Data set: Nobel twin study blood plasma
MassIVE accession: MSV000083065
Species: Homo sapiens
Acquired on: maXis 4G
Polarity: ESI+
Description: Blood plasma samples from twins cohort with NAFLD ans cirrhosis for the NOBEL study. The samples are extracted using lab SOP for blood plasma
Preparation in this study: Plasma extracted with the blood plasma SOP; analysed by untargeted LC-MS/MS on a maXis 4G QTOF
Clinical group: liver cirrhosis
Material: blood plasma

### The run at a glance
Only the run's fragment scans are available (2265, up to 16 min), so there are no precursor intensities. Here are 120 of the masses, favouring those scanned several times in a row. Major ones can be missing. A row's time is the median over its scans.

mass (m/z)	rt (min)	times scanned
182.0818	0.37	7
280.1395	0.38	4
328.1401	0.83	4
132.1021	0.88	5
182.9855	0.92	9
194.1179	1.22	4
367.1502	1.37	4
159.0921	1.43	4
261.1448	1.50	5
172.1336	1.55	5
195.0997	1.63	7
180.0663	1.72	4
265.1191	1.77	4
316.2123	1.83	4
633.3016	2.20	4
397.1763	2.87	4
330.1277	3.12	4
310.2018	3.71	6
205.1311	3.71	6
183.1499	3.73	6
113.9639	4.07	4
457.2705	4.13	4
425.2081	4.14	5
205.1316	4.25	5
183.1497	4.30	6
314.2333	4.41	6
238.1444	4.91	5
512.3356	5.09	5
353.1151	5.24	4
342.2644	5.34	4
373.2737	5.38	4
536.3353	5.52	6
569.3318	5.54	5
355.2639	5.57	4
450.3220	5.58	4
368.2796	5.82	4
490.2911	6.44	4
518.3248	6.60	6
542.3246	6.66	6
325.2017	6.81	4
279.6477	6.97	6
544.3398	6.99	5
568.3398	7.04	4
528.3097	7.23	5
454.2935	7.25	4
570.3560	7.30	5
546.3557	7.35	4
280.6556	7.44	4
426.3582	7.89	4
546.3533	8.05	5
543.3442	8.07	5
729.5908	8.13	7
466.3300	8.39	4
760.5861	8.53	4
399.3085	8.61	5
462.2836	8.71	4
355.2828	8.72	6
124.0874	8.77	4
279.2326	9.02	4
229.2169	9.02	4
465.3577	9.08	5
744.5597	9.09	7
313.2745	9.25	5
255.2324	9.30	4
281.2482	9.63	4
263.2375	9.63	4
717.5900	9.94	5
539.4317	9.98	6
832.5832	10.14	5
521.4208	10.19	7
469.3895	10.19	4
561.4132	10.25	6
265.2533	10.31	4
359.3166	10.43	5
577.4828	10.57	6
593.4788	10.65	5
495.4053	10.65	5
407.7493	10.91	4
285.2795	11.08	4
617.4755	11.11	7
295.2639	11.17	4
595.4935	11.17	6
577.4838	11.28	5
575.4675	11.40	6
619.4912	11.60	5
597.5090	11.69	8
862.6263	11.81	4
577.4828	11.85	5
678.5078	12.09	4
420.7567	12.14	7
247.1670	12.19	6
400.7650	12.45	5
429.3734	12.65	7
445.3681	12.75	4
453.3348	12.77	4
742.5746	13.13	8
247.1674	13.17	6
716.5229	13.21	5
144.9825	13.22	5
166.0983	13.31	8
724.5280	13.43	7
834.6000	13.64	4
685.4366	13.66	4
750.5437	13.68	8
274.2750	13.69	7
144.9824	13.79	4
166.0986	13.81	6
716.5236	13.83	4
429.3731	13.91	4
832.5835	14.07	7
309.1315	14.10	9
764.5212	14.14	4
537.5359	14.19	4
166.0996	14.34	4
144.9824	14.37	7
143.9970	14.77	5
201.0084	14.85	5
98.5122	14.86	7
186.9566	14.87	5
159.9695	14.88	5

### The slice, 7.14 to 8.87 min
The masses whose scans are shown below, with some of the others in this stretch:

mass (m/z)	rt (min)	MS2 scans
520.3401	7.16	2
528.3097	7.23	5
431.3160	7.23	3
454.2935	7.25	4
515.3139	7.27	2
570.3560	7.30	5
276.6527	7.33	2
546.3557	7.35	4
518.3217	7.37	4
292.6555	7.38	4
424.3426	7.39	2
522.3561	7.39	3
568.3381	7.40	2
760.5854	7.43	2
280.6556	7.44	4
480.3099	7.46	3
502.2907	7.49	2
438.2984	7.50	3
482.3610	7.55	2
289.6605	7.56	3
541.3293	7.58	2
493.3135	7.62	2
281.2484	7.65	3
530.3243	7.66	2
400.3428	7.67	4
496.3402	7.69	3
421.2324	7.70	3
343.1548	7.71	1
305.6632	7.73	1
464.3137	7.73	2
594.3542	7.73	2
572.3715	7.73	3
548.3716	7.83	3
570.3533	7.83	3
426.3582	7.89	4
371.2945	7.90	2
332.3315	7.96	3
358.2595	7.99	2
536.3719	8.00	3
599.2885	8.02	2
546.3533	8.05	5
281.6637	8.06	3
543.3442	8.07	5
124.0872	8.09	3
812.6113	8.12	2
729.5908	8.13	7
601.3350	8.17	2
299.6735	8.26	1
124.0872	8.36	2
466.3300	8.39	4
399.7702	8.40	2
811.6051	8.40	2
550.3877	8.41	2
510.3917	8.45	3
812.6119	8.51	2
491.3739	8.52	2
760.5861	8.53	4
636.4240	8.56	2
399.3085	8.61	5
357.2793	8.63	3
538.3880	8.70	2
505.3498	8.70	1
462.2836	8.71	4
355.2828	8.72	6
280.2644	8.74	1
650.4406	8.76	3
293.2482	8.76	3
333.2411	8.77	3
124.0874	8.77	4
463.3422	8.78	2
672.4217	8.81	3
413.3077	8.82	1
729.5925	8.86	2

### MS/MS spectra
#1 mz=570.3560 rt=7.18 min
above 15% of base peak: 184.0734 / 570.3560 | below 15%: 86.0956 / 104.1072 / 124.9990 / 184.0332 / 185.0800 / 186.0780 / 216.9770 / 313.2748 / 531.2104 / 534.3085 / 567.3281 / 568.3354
Fragments are those of a lysophosphatidylcholine. Mass fits LPC 22:5, C30H52NO7P, as [M+H]+.
Assigned peaks:
  184.0734 C5H15NO4P+
  313.2748 C19H37O3+
  570.3560 precursor

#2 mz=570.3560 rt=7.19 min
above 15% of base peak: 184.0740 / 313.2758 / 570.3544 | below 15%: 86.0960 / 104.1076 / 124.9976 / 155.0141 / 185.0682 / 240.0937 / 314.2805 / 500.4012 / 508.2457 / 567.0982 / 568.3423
lysophosphatidylcholine; LPC 22:5; C30H52NO7P; [M+H]+. The chain is known only by its carbons and double bonds.
Assigned peaks:
  104.1076 C5H14NO+
  184.0740 C5H15NO4P+
  313.2758 C22H35N+•
  570.3544 precursor

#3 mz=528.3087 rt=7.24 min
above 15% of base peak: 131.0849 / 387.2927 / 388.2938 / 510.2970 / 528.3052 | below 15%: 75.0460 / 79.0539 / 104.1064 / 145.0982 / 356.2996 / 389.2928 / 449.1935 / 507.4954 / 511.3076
Lipid: LPE 22:5 (C27H46NO7P, [M+H]+).
Assigned peaks:
  79.0539 C6H7+
  131.0849 C10H11+
  389.2928 C24H39NO3+•
  510.2970 C27H45NO6P+ (loss of H2O)
  511.3076 C27H46NO6P+•
  528.3052 precursor

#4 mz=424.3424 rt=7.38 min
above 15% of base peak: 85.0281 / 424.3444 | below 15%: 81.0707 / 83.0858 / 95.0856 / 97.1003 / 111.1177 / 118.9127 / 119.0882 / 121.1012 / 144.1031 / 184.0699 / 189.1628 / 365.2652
Composition C25H46NO4+; not identified further. Confidence 1.00. Class: Fatty Acyls.
Assigned peaks:
  81.0707 C6H9+
  83.0858 C6H11+
  85.0281 C4H5O2+
  95.0856 C7H11+
  111.1177 C8H15+
  121.1012 C9H13+
  144.1031 C7H14NO2+
  424.3444 precursor

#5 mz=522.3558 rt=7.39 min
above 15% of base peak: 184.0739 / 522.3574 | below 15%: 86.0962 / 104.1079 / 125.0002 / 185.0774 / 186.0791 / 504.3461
Composition C26H53NO7P+; not identified further. Confidence 1.00. Class: Glycerophospholipids.
Assigned peaks:
  125.0002 C2H6O4P+
  184.0739 C5H15NO4P+
  522.3574 precursor

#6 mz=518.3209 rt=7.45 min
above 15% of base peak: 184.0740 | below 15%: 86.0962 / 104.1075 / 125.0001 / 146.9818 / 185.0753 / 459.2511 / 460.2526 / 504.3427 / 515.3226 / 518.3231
Composition C24H50NNaO7P+; not identified further. Confidence 1.00. Class: Glycerophospholipids.
Assigned peaks:
  86.0962 C5H12N+
  104.1075 C5H14NO+
  459.2511 C21H41NaO7P+ (loss of C3H9N)
  518.3231 precursor

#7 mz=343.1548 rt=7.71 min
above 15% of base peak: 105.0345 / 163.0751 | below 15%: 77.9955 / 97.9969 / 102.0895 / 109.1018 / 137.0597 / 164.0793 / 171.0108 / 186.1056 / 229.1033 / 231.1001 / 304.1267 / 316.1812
Composition C20H23O5+; not identified further. A better scan would help confirm this. Confidence 0.93.
Assigned peaks:
  105.0345 C7H5O+
  163.0751 C10H11O2+

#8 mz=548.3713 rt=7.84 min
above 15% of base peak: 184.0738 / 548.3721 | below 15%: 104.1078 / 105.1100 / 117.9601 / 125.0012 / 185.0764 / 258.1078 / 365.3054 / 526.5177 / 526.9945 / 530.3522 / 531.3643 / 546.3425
Lipid: LPC 20:2 (C28H54NO7P, [M+H]+).
Assigned peaks:
  104.1078 C5H14NO+
  184.0738 C5H15NO4P+
  548.3721 precursor

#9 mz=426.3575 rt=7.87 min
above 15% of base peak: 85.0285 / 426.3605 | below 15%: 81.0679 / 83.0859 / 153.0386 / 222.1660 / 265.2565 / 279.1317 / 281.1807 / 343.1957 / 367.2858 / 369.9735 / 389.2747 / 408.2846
Composition C25H48NO4+; not identified further. Confidence 0.98.
Assigned peaks:
  83.0859 C6H11+
  85.0285 C4H5O2+
  367.2858 C22H39O4+ (loss of C3H9N)
  426.3605 precursor

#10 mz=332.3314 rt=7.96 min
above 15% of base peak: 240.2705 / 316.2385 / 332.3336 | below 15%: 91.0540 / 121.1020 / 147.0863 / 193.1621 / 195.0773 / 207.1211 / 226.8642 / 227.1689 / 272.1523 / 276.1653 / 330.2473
Tentative composition C23H42N+.

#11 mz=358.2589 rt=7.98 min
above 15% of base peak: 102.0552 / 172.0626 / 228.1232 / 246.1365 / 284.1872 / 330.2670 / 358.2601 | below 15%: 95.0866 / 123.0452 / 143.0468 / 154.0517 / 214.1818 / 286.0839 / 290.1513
Tentative composition C19H36NO5+. Confidence 0.55.
Assigned peaks:
  95.0866 C7H11+
  102.0552 C4H8NO2+
  123.0452 C7H7O2+
  228.1232 C11H18NO4+
  284.1872 C15H26NO4+ (loss of C4H10O)
  358.2601 precursor

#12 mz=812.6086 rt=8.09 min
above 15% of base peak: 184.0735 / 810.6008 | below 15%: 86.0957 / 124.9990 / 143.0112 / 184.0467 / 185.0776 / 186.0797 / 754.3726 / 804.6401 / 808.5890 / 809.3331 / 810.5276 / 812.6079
Lipid PC 38:4 (C46H84NO8P, [M+H]+); chains and positions are not fixed. The selected precursor is its M+2 isotope peak. Confidence 0.90.

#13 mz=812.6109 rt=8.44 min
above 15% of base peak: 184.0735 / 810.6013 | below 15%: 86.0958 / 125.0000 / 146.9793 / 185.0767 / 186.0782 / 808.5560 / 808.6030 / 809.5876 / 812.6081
A weak lead: PC 38:4, C46H84NO8P, [M+H]+. The selected precursor is its M+2 isotope peak. Confidence 0.65.

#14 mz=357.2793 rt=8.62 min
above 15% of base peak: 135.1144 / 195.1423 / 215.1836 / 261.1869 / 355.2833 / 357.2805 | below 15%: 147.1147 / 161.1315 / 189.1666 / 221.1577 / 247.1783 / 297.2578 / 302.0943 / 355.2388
Tentative composition C24H37O2+. Much of the strong signal is not assigned to this ion.

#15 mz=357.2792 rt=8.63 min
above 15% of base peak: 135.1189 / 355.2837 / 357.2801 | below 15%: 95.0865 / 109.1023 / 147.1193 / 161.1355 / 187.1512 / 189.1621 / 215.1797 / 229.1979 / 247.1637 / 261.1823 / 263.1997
Tentative composition C24H37O2+.

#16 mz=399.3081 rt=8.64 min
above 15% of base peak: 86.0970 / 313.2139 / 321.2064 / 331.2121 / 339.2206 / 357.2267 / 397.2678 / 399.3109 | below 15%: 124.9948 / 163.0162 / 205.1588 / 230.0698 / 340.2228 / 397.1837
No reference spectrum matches. No formula scored well. By mass alone: 86.0970 C5H12N+.

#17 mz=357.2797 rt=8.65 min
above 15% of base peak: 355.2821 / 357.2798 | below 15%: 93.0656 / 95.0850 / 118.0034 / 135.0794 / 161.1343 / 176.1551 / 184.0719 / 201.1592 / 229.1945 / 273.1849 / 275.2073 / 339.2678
Tentative composition C24H37O2+.

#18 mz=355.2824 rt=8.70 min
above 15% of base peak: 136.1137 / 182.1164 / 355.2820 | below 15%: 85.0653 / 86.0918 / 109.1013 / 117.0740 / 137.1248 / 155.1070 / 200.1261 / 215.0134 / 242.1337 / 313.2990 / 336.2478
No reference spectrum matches. No formula scored well. By mass alone: 155.1070 C9H15O2+, 109.1013 C8H13+, 85.0653 C5H9O+.

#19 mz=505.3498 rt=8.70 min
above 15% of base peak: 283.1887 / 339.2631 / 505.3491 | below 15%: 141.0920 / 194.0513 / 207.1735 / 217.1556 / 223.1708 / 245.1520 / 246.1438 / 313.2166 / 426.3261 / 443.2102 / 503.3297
Tentative composition C28H50NaO6+. A better scan would help confirm this.

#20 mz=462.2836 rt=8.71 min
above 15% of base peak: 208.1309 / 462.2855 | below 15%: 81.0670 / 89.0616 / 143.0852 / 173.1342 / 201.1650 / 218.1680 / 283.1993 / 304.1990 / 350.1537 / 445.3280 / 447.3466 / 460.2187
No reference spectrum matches. No formula scored well. By mass alone: 143.0852 C11H11+.

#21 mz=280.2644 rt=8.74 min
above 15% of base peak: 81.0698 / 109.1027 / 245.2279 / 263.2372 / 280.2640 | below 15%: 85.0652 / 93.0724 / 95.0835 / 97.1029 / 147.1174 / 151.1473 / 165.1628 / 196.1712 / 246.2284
A weak lead: FA 18:2 amide, C18H33NO, [M+H]+. Confidence 0.56.
Assigned peaks:
  81.0698 C6H9+
  85.0652 C5H9O+
  147.1174 C11H15+
  245.2279 C18H29+ (loss of H2O + NH3)
  263.2372 C18H31O+ (loss of NH3)
  280.2640 precursor

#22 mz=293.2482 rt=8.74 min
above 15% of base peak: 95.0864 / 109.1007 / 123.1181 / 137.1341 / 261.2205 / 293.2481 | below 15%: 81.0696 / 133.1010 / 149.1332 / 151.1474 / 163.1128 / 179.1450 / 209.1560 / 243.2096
Composition C19H33O2+; not identified further.

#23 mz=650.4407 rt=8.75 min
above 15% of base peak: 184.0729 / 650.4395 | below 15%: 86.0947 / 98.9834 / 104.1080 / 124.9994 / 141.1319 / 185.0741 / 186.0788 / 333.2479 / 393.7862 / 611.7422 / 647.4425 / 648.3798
Composition C33H65NO9P+; not identified further. Confidence 0.96. Class: Glycerophospholipids. A better scan would help confirm this.
Assigned peaks:
  184.0729 C5H15NO4P+
  650.4395 precursor

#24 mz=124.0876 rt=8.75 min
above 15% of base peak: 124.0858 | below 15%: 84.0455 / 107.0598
Ion C6H10N3+, likely [M+H]+ of C6H9N3; structure open. Confidence 0.84.
Assigned peaks:
  107.0598 C6H7N2+ (loss of NH3)
  124.0858 precursor
Chance of each structure for C6H9N3 [M+H]+:
  benzene-1,3,5-triamine, Nc1cc(N)cc(N)c1 (0.29)
  2-amino-4,6-dimethylpyrimidine, Cc1cc(C)nc(N)n1 (0.06)
  benzene-1,2,4-triamine, Nc1ccc(N)c(N)c1 (0.03)
  not listed (0.62)

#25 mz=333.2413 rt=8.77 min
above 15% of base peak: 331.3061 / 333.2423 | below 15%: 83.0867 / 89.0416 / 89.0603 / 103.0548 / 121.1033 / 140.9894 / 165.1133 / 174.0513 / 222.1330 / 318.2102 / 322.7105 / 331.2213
Tentative composition C21H33O3+. Another ion of the same compound would help confirm this.

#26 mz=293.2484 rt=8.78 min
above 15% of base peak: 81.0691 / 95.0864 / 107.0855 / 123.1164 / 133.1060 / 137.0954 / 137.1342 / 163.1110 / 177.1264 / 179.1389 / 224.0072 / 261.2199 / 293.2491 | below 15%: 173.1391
Composition C19H33O2+; not identified further.

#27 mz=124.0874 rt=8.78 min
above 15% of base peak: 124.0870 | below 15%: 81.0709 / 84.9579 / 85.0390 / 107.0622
Tentative composition C6H10N3+.

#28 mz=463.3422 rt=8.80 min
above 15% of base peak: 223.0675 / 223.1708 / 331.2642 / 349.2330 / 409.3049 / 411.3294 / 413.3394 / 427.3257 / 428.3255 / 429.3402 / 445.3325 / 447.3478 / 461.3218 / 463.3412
Composition C28H47O5+; not identified further.

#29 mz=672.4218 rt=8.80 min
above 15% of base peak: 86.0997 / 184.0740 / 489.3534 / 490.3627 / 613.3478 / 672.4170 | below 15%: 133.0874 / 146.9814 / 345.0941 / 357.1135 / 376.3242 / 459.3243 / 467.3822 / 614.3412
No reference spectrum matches. Tentative formulas, best first: C33H64NNaO9P+ 0.13. Mass differences fit C3H9N to 613.3478.

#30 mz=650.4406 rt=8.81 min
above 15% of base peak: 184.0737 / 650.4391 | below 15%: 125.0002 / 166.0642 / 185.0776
A weak lead: PC 25:1;O, C33H64NO9P, [M+H]+. Confidence 0.54.
Assigned peaks:
  125.0002 C2H6O4P+
  184.0737 C5H15NO4P+
  650.4391 precursor

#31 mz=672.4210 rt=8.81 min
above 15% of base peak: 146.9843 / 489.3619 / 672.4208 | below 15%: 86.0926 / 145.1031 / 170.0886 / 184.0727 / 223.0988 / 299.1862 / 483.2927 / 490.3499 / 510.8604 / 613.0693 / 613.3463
Appears at about the same time as scan 30, and together they fit one molecule, C33H64NO9P, as [M+H]+ there and [M+Na]+ here. Likely the lipid PC 25:1;O (C33H64NO9P, [M+Na]+). Confidence 0.74.
Assigned peaks:
  146.9843 C4H4O4P+
  223.0988 C15H13NO+•
  299.1862 C16H27O5+
  490.3499 C27H49NNaO5+
  613.3463 C30H55NaO9P+ (loss of C3H9N)
  672.4208 precursor

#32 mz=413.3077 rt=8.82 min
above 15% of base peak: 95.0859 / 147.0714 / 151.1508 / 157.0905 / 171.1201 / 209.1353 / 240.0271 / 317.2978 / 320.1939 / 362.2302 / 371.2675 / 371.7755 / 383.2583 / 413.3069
Tentative composition C27H41O3+. A better scan would help confirm this. Much of the strong signal is not assigned to this ion.

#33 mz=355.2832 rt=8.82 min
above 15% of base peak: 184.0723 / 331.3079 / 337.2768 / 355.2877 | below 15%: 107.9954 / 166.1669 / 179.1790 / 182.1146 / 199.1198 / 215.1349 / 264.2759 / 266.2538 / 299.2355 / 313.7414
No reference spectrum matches. No formula scored well.

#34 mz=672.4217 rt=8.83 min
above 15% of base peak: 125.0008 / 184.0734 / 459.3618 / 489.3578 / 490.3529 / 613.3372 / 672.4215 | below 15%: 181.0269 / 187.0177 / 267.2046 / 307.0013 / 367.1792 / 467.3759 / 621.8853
Elutes with scan 30, and the two masses fit one molecule, C33H64NO9P, as [M+H]+ there and [M+Na]+ here. A weak lead: PC 25:1;O, C33H64NO9P, [M+Na]+. Confidence 0.51.
Assigned peaks:
  490.3529 C27H49NNaO5+
  672.4215 precursor

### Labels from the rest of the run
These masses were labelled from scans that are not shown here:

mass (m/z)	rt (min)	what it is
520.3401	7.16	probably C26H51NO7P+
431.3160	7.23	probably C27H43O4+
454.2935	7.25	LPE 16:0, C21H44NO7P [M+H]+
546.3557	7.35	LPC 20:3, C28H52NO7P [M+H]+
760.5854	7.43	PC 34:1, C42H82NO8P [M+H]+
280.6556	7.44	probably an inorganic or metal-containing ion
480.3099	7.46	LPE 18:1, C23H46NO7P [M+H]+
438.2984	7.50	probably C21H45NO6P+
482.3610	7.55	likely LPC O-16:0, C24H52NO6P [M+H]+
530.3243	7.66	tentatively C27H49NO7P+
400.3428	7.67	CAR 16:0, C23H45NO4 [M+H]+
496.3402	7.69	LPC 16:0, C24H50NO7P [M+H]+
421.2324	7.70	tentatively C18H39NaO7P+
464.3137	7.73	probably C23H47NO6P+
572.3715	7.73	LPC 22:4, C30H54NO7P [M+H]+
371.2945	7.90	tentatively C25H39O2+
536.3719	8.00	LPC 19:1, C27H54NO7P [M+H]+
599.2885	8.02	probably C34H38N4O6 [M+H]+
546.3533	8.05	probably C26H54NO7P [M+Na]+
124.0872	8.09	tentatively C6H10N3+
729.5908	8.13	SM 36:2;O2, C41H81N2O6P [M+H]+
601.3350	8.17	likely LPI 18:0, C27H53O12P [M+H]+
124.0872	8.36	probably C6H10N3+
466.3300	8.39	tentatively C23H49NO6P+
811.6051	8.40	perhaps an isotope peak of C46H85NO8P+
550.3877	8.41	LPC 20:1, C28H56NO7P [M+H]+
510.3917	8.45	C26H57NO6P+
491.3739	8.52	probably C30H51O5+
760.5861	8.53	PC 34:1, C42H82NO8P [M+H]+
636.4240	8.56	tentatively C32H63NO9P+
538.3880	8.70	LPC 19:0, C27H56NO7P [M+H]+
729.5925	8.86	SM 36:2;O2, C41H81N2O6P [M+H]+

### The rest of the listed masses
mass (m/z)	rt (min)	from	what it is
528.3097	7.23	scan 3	LPE 22:5, C27H46NO7P [M+H]+
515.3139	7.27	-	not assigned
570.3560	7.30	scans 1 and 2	LPC 22:5, C30H52NO7P [M+H]+
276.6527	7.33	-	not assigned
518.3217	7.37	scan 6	C24H50NNaO7P+
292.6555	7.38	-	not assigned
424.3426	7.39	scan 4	C25H46NO4+
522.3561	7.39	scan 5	C26H53NO7P+
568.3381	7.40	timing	probably [M+Na]+ of the molecule that gives 546.3557 (LPC 20:3)
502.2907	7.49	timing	probably [M+Na]+ of the molecule that gives 480.3099 (LPE 18:1)
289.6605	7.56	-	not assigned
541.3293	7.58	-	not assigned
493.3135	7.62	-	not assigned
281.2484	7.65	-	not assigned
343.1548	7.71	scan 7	probably C20H23O5+
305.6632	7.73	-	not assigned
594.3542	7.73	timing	probably [M+Na]+ of the molecule that gives 572.3715 (LPC 22:4)
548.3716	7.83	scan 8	LPC 20:2, C28H54NO7P [M+H]+
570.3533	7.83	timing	probably [M+Na]+ of the molecule that gives 548.3716 (LPC 20:2)
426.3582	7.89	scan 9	C25H48NO4+
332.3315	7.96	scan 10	tentatively C23H42N+
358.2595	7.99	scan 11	tentatively C19H36NO5+
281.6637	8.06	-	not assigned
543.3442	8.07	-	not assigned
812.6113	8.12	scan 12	perhaps an isotope peak of C46H85NO8P+
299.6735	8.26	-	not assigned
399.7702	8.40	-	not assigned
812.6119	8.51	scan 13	perhaps an isotope peak of C46H85NO8P+
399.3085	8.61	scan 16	not assigned
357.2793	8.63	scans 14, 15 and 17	tentatively C24H37O2+ (the spectrum may be mixed)
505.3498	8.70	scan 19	tentatively C28H50NaO6+
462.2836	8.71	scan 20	not assigned
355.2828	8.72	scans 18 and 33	not assigned
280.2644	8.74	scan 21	tentatively FA 18:2 amide, C18H33NO [M+H]+
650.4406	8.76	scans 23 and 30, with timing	probably [M+H]+ of the molecule that gives 672.4217 (likely PC 25:1;O)
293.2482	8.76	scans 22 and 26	probably C19H33O2+
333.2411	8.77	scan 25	tentatively C21H33O3+
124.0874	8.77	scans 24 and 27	probably C6H9N3 [M+H]+
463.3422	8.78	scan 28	probably C28H47O5+
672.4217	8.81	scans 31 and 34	likely PC 25:1;O, C33H64NO9P [M+Na]+
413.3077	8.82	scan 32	tentatively C27H41O3+ (the spectrum may be mixed)

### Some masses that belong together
- At 7.35 min, 2 masses probably come from one molecule, LPC 20:3 (C28H52NO7P): 546.3557 [M+H]+ and 568.3381 [M+Na]+.
- At 7.46 min, 2 masses probably come from one molecule, LPE 18:1 (C23H46NO7P): 480.3099 [M+H]+ and 502.2907 [M+Na]+.
- At 7.73 min, 2 masses probably come from one molecule, LPC 22:4 (C30H54NO7P): 572.3715 [M+H]+ and 594.3542 [M+Na]+.
- At 7.83 min, 2 masses probably come from one molecule, LPC 20:2 (C28H54NO7P): 548.3716 [M+H]+ and 570.3533 [M+Na]+.
- At 8.81 min, 2 masses probably come from one molecule, likely PC 25:1;O (C33H64NO9P): 672.4217 [M+Na]+ and 650.4406 [M+H]+.